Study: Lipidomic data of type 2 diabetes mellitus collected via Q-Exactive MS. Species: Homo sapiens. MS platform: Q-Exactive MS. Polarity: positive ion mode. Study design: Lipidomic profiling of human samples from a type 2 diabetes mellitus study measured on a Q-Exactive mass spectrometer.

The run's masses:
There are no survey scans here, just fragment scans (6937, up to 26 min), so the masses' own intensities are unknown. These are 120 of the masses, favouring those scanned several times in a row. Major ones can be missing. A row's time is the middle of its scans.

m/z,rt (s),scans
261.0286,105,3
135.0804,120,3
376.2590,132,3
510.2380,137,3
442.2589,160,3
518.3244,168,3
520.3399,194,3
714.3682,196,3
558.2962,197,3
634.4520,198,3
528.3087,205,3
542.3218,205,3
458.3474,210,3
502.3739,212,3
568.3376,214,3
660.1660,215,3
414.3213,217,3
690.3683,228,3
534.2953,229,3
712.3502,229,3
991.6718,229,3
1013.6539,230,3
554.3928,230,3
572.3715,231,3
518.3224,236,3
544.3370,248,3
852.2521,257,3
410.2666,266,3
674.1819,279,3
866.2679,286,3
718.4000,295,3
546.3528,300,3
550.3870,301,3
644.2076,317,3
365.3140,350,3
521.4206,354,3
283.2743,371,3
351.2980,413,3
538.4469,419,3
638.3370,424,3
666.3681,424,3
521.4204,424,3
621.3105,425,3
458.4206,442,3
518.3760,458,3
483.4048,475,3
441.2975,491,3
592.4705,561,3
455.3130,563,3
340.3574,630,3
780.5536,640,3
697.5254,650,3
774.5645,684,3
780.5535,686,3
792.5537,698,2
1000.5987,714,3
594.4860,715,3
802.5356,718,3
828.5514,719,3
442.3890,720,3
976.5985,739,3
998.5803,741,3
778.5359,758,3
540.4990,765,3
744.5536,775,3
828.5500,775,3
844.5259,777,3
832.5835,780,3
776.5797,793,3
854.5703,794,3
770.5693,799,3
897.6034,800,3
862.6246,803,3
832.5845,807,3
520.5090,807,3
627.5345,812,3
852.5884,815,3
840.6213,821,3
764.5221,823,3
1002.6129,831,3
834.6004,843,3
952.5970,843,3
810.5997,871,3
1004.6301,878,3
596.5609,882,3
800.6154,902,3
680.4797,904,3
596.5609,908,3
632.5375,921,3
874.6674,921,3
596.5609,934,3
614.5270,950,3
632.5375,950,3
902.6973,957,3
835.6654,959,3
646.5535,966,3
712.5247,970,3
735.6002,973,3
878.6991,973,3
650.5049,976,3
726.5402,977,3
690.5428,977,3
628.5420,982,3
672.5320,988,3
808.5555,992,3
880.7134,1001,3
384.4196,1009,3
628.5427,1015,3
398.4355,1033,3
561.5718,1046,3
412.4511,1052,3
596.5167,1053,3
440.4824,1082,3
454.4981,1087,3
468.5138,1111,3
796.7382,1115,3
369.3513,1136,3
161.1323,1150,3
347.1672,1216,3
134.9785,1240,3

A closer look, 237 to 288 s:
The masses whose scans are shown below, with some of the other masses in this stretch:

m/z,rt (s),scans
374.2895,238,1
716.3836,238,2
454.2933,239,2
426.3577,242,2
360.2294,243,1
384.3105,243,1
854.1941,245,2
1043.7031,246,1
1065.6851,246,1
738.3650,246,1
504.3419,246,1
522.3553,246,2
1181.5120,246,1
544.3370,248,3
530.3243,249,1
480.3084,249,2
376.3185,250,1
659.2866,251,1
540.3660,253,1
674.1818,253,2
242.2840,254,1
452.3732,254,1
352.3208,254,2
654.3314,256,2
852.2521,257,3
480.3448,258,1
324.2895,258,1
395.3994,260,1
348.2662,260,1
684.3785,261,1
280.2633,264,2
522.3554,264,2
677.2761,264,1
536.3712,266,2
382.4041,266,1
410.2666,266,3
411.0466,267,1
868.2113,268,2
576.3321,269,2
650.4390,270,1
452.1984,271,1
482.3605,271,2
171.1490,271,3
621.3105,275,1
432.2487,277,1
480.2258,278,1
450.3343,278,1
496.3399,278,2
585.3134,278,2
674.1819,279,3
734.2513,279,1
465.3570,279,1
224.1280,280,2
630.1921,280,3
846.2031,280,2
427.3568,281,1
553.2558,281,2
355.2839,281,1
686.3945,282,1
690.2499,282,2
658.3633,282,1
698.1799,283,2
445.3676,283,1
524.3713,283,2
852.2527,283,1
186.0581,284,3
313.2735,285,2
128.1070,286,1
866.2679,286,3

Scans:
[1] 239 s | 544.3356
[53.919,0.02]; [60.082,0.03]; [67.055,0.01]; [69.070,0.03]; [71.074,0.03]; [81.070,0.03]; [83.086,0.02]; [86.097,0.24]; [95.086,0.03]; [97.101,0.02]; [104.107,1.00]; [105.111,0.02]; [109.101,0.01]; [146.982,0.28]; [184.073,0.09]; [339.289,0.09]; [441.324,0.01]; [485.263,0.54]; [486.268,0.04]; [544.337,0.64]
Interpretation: Lipid LPC 18:1 (C26H52NO7P, [M+Na]+), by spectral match. Double-bond position and branching are not determined.
Peak assignments:
544.337 C26H52NNaO7P+ (precursor)
339.289 C19H40NaO3+
146.982 C2H5NaO4P+
109.101 C8H13+
104.107 C5H14NO+
97.101 C7H13+
95.086 C7H11+
86.097 C5H12N+
83.086 C6H11+
81.070 C6H9+

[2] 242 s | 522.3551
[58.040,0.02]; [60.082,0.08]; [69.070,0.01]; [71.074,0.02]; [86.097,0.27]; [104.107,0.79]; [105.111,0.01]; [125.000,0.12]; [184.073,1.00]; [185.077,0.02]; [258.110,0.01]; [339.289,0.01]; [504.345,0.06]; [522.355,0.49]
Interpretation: Appears at about the same time as scan 1, and together they fit one molecule, C26H52NO7P, as [M+Na]+ there and [M+H]+ here. LPC 18:1, C26H52NO7P, [M+H]+; lysophosphatidylcholine by its class-specific fragments.
Peak assignments:
522.355 C26H53NO7P+ (precursor)
504.345 C26H51NO6P+ (H2O lost)
184.073 C5H15NO4P+
125.000 C2H6O4P+
104.107 C5H14NO+
86.097 C5H12N+
60.082 C3H10N+

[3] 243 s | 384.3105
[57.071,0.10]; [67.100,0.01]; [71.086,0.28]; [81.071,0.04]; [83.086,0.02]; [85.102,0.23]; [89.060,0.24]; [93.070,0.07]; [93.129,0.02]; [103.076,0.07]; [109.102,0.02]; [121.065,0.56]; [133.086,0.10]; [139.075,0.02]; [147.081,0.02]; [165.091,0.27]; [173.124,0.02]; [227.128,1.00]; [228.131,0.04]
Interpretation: C22H42NO4+; most likely C22H38O4 as [M+NH4]+. No structure assigned.
Peak assignments:
227.128 C12H19O4+
165.091 C10H13O2+
121.065 C8H9O+
103.076 C5H11O2+
93.070 C7H9+
85.102 C6H13+
71.086 C5H11+
57.071 C4H9+
Possible structures for C22H38O4 [M+NH4]+ (probability):
2-[2-(2-decoxyethoxy)ethoxy]ethoxybenzene, CCCCCCCCCCOCCOCCOCCOc1ccccc1 0.12
something else 0.88

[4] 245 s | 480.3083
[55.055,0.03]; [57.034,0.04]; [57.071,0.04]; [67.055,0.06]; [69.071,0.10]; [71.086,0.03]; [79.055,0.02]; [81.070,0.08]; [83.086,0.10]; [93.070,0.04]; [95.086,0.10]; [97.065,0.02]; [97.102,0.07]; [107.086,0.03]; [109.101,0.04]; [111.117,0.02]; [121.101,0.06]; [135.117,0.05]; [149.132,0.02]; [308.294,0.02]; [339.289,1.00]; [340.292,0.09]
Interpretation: Lipid: LPE 18:1 (C23H46NO7P, [M+H]+). Double-bond position and branching are not determined.
Peak assignments:
135.117 C10H15+
121.101 C9H13+
109.101 C8H13+
97.102 C7H13+
95.086 C7H11+
93.070 C7H9+
83.086 C6H11+
81.070 C6H9+
69.071 C5H9+
67.055 C5H7+
57.034 C3H5O+

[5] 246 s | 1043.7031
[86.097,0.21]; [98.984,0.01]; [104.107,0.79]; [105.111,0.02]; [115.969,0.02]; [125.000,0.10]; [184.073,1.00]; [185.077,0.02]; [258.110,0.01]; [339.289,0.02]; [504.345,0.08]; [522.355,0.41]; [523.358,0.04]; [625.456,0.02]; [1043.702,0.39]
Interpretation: Appears at about the same time as scan 1, and together they fit one molecule, C26H52NO7P, as [M+Na]+ there and [2M+H]+ here. The ion is then C52H105N2O14P2+.
Peak assignments:
1043.702 C52H105N2O14P2+ (precursor)
504.345 C26H51NO6P+
184.073 C5H15NO4P+
125.000 C2H6O4P+
104.107 C5H14NO+
86.097 C5H12N+

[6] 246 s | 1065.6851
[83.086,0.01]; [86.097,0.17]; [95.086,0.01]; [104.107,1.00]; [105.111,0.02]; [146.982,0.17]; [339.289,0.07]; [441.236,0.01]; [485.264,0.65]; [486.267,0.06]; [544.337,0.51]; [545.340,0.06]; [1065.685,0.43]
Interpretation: Comes out with scan 1, and the two masses fit one molecule, C26H52NO7P, as [M+Na]+ there and [2M+Na]+ here. So this ion is probably C52H104N2NaO14P2+.
Peak assignments:
1065.685 C52H104N2NaO14P2+ (precursor)
339.289 C19H40NaO3+
146.982 C2H5NaO4P+
104.107 C5H14NO+
86.097 C5H12N+

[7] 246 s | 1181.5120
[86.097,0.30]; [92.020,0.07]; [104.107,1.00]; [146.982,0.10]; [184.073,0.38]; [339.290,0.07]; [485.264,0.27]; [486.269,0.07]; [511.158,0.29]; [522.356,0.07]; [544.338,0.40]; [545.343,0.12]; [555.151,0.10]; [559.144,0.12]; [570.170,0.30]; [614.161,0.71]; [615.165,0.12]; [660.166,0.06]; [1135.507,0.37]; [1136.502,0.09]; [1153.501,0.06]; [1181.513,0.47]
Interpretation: Low-mass fragments fit 104.107 C5H14NO+, 86.097 C5H12N+. Commonly read as 104.107 (choline), though other structures fit.

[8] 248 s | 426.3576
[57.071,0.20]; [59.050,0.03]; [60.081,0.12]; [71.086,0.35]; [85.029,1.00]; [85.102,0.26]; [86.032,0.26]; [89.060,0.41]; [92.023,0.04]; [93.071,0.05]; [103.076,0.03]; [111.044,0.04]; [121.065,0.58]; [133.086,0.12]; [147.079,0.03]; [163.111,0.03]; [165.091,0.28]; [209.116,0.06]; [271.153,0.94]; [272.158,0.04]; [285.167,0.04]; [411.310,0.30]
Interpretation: Ion formula C25H48NO4+; adduct and structure open. Class: Fatty Acyls.
Peak assignments:
165.091 C10H13O2+
121.065 C8H9O+
93.071 C7H9+
85.102 C6H13+
85.029 C4H5O2+
71.086 C5H11+
60.081 C3H10N+
57.071 C4H9+

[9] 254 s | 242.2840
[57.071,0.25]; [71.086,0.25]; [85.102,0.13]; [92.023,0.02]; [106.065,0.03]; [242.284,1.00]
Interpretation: Ion formula C16H36N+; adduct and structure open. Class: Organonitrogen compounds.
Peak assignments:
242.284 C16H36N+ (precursor)
85.102 C6H13+
71.086 C5H11+
57.071 C4H9+

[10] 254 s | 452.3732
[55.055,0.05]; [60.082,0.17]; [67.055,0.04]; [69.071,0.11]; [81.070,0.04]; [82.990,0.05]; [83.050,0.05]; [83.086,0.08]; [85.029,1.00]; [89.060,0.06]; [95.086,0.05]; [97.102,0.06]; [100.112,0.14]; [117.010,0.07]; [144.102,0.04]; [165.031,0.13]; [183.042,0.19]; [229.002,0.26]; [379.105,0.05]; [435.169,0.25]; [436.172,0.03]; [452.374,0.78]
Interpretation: Ion formula C27H50NO4+; adduct and structure open.
Peak assignments:
452.374 C27H50NO4+ (precursor)
100.112 C6H14N+
97.102 C7H13+
95.086 C7H11+
85.029 C4H5O2+
83.086 C6H11+
83.050 C5H7O+
69.071 C5H9+
60.082 C3H10N+
55.055 C4H7+

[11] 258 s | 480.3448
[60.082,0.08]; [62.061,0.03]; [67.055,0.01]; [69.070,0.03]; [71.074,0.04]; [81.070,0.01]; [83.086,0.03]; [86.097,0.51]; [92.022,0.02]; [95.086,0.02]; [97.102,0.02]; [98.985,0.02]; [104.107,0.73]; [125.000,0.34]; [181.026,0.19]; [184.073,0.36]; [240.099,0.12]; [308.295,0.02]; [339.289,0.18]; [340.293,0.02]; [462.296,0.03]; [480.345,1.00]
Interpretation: Ion formula C24H51NO6P+; adduct and structure open.
Peak assignments:
480.345 C24H51NO6P+ (precursor)
184.073 C5H15NO4P+
181.026 C5H10O5P+
125.000 C2H6O4P+
104.107 C5H14NO+
86.097 C5H12N+
62.061 C2H8NO+
60.082 C3H10N+

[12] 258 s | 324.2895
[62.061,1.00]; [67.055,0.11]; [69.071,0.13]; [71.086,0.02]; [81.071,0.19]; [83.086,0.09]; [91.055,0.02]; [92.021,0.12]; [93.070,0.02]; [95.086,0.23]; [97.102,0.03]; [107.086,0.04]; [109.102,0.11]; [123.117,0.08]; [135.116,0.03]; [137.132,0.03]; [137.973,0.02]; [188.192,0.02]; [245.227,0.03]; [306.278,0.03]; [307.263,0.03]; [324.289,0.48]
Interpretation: Lipid NAE 18:2 (C20H37NO2, [M+H]+); chains and positions are not fixed.
Peak assignments:
324.289 C20H38NO2+ (precursor)
123.117 C9H15+
109.102 C8H13+
95.086 C7H11+
83.086 C6H11+
81.071 C6H9+
69.071 C5H9+
67.055 C5H7+
62.061 C2H8NO+

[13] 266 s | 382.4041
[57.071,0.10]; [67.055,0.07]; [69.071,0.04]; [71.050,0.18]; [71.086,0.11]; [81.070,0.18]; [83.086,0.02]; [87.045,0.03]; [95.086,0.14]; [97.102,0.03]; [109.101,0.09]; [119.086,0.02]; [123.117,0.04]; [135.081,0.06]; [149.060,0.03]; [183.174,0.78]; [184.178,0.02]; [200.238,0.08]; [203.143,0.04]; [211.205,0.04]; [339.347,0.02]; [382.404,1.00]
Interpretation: Ion formula C25H52NO+; adduct and structure open.
Peak assignments:
382.404 C25H52NO+ (precursor)
200.238 C13H30N+
183.174 C12H23O+
123.117 C9H15+
109.101 C8H13+
97.102 C7H13+
95.086 C7H11+
81.070 C6H9+
71.086 C5H11+
71.050 C4H7O+
69.071 C5H9+
67.055 C5H7+
57.071 C4H9+

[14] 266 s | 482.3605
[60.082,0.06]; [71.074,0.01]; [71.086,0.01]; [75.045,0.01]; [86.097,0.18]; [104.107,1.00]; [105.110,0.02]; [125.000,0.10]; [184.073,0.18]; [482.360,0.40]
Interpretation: C24H52NO6P, seen as [M+H]+: LPC O-16:0. Branching and the place of the chain on the backbone are not determined.
Peak assignments:
482.360 C24H53NO6P+ (precursor)
184.073 C5H15NO4P+
125.000 C2H6O4P+
104.107 C5H14NO+
86.097 C5H12N+
75.045 C3H7O2+
71.086 C5H11+
60.082 C3H10N+

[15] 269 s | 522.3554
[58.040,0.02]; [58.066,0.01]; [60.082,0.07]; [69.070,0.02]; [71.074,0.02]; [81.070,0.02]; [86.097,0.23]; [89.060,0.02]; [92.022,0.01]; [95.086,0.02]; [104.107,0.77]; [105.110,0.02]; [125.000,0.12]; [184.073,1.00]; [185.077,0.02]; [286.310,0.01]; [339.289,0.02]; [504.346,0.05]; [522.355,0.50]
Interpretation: LPC 18:1, C26H52NO7P, [M+H]+; lysophosphatidylcholine by its class-specific fragments.
Peak assignments:
522.355 C26H53NO7P+ (precursor)
504.346 C26H51NO6P+ (H2O lost)
184.073 C5H15NO4P+
125.000 C2H6O4P+
104.107 C5H14NO+
86.097 C5H12N+
60.082 C3H10N+

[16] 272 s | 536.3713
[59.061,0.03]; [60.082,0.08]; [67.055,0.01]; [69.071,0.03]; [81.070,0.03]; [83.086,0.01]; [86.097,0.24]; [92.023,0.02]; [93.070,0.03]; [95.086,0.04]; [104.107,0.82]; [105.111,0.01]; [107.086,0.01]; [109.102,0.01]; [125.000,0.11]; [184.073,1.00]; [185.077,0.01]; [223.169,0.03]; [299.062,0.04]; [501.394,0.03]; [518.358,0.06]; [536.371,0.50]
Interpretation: LPC 19:1, C27H54NO7P, [M+H]+; lysophosphatidylcholine by its class-specific fragments.
Peak assignments:
536.371 C27H55NO7P+ (precursor)
184.073 C5H15NO4P+
125.000 C2H6O4P+
104.107 C5H14NO+
95.086 C7H11+
86.097 C5H12N+
60.082 C3H10N+

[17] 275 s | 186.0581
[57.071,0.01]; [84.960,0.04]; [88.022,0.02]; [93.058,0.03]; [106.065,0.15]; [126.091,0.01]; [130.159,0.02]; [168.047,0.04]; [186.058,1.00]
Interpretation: Ion formula probably C8H12NO2S+.
Peak assignments:
186.058 C8H12NO2S+ (precursor)
168.047 C8H10NOS+ (H2O lost)
106.065 C7H8N+ (CH4O2S lost)
93.058 C6H7N+•
88.022 C3H6NS+ (C5H6O2 lost)
57.071 C4H9+

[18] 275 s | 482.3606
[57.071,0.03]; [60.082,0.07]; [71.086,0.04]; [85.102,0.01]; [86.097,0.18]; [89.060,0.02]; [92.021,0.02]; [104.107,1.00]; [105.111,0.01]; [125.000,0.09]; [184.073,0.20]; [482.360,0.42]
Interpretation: LPC O-16:0, C24H52NO6P, [M+H]+ (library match). The spectrum gives chain length, not branching or attachment site. (ether lysophosphatidylcholine).
Peak assignments:
482.360 C24H53NO6P+ (precursor)
184.073 C5H15NO4P+
125.000 C2H6O4P+
104.107 C5H14NO+
86.097 C5H12N+
85.102 C6H13+
71.086 C5H11+
60.082 C3H10N+
57.071 C4H9+

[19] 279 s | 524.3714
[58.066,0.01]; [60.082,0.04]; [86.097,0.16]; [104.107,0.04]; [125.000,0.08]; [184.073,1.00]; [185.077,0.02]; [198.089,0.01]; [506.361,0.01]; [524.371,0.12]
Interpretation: Fragments are those of a lysophosphatidylcholine. Mass fits LPC 18:0, C26H54NO7P, as [M+H]+.
Peak assignments:
524.371 C26H55NO7P+ (precursor)
184.073 C5H15NO4P+
125.000 C2H6O4P+
86.097 C5H12N+

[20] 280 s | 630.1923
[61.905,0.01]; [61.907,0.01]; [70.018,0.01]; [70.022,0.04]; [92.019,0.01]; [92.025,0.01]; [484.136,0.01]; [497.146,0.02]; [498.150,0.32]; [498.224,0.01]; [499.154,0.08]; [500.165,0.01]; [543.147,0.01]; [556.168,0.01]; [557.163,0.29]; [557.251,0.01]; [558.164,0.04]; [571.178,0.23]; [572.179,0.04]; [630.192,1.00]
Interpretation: Formula only (level 4): ion C33H26FN9O2P+; adduct uncertain.
Peak assignments:
630.192 C33H26FN9O2P+ (precursor)
571.178 C31H24N8O2P+ (C2H2FN lost)
557.163 C30H22N8O2P+ (C3H4FN lost)

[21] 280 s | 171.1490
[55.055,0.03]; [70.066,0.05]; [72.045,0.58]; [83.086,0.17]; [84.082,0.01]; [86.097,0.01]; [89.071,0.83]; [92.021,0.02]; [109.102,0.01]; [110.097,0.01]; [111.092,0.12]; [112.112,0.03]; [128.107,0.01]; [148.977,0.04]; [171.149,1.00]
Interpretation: C9H19N2O+; most likely C9H18N2O as [M+H]+. No structure assigned.
Peak assignments:
171.149 C9H19N2O+ (precursor)
111.092 C6H11N2+ (C3H8O lost)
89.071 C3H9N2O+ (C6H10 lost)
83.086 C6H11+ (C3H8N2O lost)
72.045 C3H6NO+ (C6H13N lost)
70.066 C4H8N+
Possible structures for C9H18N2O [M+H]+ (probability):
3-Cyclohexyl-1,1-dimethylurea, CN(C)C(=O)NC1CCCCC1 0.28
something else 0.72

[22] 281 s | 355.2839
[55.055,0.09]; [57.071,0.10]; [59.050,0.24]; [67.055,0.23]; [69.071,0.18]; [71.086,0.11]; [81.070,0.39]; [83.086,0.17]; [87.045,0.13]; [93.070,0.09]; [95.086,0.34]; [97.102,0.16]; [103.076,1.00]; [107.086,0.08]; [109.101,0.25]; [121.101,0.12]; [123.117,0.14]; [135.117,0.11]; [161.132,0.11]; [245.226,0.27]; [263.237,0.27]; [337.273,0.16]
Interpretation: C21H39O4+; most likely C21H38O4 as [M+H]+. No structure assigned.
Peak assignments:
263.237 C18H31O+ (C3H8O3 lost)
161.132 C12H17+
135.117 C10H15+
123.117 C9H15+
121.101 C9H13+
109.101 C8H13+
107.086 C8H11+
103.076 C5H11O2+
97.102 C7H13+
95.086 C7H11+
93.070 C7H9+
87.045 C4H7O2+
83.086 C6H11+
81.070 C6H9+
71.086 C5H11+
69.071 C5H9+
67.055 C5H7+
59.050 C3H7O+
57.071 C4H9+
55.055 C4H7+

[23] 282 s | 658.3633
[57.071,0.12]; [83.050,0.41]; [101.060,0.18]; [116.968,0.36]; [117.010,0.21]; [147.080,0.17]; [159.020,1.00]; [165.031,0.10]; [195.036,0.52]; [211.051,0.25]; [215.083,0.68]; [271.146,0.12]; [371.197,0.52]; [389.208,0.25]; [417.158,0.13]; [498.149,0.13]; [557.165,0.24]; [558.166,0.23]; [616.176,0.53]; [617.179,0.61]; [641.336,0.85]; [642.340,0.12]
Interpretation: Ion formula probably C33H58NO8P2+. This ion alone may not settle the call.

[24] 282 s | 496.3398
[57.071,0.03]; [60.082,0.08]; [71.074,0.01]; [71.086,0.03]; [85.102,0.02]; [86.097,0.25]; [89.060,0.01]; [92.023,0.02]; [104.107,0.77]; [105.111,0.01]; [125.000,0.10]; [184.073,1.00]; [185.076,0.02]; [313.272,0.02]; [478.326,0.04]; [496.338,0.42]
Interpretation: Level 3: LPC 16:0 | C24H50NO7P | [M+H]+.
Peak assignments:
496.338 C24H51NO7P+ (precursor)
184.073 C5H15NO4P+
125.000 C2H6O4P+
104.107 C5H14NO+
86.097 C5H12N+
60.082 C3H10N+

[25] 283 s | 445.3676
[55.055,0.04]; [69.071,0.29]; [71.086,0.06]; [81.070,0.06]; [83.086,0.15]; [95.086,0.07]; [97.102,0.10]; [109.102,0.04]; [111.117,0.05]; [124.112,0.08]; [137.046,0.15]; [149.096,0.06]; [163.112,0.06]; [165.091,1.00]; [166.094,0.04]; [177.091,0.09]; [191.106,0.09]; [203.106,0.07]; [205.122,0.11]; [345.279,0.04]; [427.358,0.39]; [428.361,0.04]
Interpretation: Ion formula C29H49O3+; adduct and structure open. Class: Prenol lipids.
Peak assignments:
427.358 C29H47O2+ (H2O lost)
205.122 C13H17O2+
177.091 C11H13O2+
165.091 C10H13O2+
163.112 C11H15O+
149.096 C10H13O+
111.117 C8H15+
109.102 C8H13+
97.102 C7H13+
95.086 C7H11+
83.086 C6H11+
81.070 C6H9+
71.086 C5H11+
69.071 C5H9+
55.055 C4H7+

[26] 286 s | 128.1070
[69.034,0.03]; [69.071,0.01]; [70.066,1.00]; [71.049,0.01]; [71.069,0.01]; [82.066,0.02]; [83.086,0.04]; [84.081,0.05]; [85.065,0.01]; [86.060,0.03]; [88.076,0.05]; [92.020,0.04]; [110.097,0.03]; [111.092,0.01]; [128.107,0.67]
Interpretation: Ion formula C7H14NO+; adduct and structure open.
Peak assignments:
128.107 C7H14NO+ (precursor)
88.076 C4H10NO+ (C3H4 lost)
84.081 C5H10N+ (C2H4O lost)
70.066 C4H8N+ (C3H6O lost)

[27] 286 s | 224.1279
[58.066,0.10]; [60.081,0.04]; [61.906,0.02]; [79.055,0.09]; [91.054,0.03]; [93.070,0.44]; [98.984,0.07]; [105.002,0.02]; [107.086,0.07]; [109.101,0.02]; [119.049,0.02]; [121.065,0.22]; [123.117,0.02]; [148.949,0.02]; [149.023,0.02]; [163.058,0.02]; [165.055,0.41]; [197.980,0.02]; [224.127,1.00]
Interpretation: Ion formula C12H18NO3+; adduct and structure open.
Peak assignments:
224.127 C12H18NO3+ (precursor)
165.055 C9H9O3+ (C3H9N lost)
123.117 C9H15+
121.065 C8H9O+
119.049 C8H7O+
109.101 C8H13+
107.086 C8H11+
93.070 C7H9+
91.054 C7H7+
79.055 C6H7+
60.081 C3H10N+
58.066 C3H8N+
Possible structures for C12H18NO3 [M]+ (probability):
tyrosine betaine, C[N+](C)(C)C(Cc1ccc(O)cc1)C(=O)O 0.10
C[N+](C)(C)CC(OC(=O)O)c1ccccc1 (in silico) 0.05
something else 0.85

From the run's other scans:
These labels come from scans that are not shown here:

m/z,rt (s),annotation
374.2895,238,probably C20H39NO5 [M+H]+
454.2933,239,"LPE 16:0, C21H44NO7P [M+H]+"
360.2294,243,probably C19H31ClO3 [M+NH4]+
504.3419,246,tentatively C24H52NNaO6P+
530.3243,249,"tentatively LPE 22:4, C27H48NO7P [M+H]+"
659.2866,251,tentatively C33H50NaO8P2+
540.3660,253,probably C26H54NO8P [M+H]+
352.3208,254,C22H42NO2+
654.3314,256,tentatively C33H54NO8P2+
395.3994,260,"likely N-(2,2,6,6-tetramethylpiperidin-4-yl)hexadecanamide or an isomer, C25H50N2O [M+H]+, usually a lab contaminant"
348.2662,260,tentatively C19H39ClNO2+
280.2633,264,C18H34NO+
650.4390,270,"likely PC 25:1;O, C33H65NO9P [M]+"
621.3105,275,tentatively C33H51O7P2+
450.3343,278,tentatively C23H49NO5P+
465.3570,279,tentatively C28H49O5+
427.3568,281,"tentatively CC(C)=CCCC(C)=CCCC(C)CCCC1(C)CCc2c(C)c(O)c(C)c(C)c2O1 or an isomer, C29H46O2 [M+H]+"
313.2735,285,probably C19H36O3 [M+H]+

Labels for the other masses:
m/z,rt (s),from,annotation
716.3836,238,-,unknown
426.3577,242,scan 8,C25H48NO4+
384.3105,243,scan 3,probably C22H38O4 [M+NH4]+
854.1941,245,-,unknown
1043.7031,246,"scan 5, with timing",probably [2M+H]+ of the molecule that gives 522.3553 (LPC 18:1)
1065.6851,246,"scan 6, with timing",probably [2M+Na]+ of the molecule that gives 522.3553 (LPC 18:1)
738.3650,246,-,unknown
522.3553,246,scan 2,"LPC 18:1, C26H52NO7P [M+H]+"
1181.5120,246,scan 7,unknown
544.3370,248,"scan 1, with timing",probably [M+Na]+ of the molecule that gives 522.3553 (LPC 18:1)
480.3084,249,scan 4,"LPE 18:1, C23H46NO7P [M+H]+"
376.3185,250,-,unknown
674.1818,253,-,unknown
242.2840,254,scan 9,C16H36N+
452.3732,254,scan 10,C27H50NO4+
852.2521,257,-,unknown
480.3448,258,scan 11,C24H51NO6P+
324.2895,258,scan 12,"NAE 18:2, C20H37NO2 [M+H]+"
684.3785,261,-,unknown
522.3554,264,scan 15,"LPC 18:1, C26H52NO7P [M+H]+"
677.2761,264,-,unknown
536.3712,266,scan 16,"LPC 19:1, C27H54NO7P [M+H]+"
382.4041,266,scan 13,C25H52NO+
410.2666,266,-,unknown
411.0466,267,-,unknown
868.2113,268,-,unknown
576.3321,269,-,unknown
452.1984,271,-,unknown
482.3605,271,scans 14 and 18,"putatively LPC O-16:0, C24H52NO6P [M+H]+"
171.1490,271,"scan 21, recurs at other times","probably C9H18N2O [M+H]+ (perhaps background, or a peak's tail)"
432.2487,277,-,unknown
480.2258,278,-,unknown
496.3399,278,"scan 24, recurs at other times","LPC 16:0, C24H50NO7P [M+H]+ (perhaps background, or a peak's tail)"
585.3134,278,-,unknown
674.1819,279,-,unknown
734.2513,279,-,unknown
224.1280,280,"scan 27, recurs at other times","C12H18NO3+ (perhaps background, or a peak's tail)"
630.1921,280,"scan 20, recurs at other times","C33H26FN9O2P+ (perhaps background, or a peak's tail)"
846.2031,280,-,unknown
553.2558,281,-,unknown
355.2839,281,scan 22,probably C21H38O4 [M+H]+
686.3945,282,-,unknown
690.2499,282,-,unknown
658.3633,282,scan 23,tentatively C33H58NO8P2+
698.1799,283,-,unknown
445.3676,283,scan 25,C29H49O3+
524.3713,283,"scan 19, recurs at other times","LPC 18:0, C26H54NO7P [M+H]+ (perhaps background, or a peak's tail)"
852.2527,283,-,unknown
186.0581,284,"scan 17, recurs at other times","tentatively C8H12NO2S+ (perhaps background, or a peak's tail)"
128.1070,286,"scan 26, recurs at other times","C7H14NO+ (perhaps background, or a peak's tail)"
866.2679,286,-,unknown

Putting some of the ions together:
- At 246 s, 4 masses probably come from one molecule, LPC 18:1 (C26H52NO7P): 522.3553 [M+H]+, 544.3370 [M+Na]+, 1043.7031 [2M+H]+ and 1065.6851 [2M+Na]+.